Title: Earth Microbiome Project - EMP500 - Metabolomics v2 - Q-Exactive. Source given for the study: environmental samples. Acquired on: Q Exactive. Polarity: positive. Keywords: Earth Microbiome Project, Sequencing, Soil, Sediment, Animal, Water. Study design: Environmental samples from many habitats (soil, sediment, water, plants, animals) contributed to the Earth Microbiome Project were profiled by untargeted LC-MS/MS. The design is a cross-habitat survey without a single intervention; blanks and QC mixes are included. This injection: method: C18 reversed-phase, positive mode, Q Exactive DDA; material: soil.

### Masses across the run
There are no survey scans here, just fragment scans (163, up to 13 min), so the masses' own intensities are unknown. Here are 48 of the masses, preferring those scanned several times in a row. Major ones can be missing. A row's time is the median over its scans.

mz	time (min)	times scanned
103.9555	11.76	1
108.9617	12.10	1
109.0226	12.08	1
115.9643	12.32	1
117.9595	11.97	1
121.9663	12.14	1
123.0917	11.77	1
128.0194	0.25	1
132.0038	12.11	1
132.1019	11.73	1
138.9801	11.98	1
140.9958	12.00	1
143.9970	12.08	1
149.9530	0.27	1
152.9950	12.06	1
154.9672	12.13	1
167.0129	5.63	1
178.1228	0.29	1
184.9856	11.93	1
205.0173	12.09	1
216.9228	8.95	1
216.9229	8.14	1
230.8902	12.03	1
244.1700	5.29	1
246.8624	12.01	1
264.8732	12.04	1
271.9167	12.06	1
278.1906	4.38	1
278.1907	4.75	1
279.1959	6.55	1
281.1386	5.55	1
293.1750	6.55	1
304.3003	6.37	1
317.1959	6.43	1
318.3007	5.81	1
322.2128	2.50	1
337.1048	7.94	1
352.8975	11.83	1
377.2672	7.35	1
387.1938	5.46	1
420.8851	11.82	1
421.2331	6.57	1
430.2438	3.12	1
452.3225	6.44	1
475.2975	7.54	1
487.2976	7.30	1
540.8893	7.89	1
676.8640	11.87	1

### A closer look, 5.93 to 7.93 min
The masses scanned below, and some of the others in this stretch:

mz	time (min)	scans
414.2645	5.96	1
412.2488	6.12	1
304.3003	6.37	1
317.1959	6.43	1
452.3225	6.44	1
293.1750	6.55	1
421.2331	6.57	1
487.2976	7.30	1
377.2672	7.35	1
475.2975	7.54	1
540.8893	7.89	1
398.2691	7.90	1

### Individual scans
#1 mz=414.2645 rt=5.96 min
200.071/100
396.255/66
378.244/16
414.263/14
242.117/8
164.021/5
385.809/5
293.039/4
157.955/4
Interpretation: Ion C25H36NO4+, likely [M+H]+ of C25H35NO4; structure open. (p = 0.93).
Fragment ions: 200.071 = C12H10NO2+; 242.117 = C15H16NO2+; 378.244 = C25H32NO2+ loss of 2 H2O; 396.255 = C25H34NO3+ loss of H2O; 414.263 = C25H36NO4+ (precursor)

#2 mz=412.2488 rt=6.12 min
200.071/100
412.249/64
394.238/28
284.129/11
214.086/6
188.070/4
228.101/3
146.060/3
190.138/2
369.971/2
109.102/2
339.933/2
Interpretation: Ion C25H34NO4+, likely [M+H]+ of C25H33NO4; structure open. (p = 0.93).
Fragment ions: 188.070 = C11H10NO2+; 200.071 = C12H10NO2+; 214.086 = C13H12NO2+; 394.238 = C25H32NO3+ loss of H2O; 412.249 = C25H34NO4+ (precursor)
Chance of each structure for C25H33NO4 [M+H]+: Aurachin P, CC(C)=CCCC(C)=CCCC(C)(O)C1Oc2c(c3ccccc3[n+]([O-])c2C)C1O 0.38; not listed 0.62

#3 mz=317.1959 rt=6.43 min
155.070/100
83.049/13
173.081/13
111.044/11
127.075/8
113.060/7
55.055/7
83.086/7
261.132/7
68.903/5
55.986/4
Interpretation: Best ion formula, uncertain: C16H29O6+. (p = 0.81).
Fragment ions: 55.055 = C4H7+; 83.049 = C5H7O+; 83.086 = C6H11+; 111.044 = C6H7O2+; 113.060 = C6H9O2+; 127.075 = C7H11O2+; 155.070 = C8H11O3+; 173.081 = C8H13O4+; 261.132 = C12H21O6+ loss of C4H8

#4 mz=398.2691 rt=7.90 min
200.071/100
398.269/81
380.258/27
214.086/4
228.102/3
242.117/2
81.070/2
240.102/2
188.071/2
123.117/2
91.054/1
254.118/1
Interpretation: Ion C25H36NO3+, likely [M+H]+ of C25H35NO3; structure open. (p = 0.96).
Fragment ions: 200.071 = C12H10NO2+; 214.086 = C13H12NO2+; 380.258 = C25H34NO2+ loss of H2O; 398.269 = C25H36NO3+ (precursor)

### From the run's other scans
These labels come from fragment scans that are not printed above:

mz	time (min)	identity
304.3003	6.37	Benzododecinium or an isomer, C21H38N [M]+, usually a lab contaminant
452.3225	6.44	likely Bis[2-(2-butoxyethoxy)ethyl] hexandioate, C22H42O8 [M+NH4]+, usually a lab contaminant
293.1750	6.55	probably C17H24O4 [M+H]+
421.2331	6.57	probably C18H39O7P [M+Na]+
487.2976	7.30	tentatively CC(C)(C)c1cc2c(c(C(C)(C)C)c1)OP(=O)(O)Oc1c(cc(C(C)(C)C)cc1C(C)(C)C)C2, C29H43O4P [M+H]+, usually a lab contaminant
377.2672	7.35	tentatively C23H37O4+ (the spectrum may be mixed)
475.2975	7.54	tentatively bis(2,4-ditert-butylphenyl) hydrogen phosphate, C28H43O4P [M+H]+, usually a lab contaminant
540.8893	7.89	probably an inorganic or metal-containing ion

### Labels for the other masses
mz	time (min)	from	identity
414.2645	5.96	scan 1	probably C25H35NO4 [M+H]+
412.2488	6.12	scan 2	probably C25H33NO4 [M+H]+
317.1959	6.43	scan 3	tentatively C16H29O6+
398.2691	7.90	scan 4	probably C25H35NO3 [M+H]+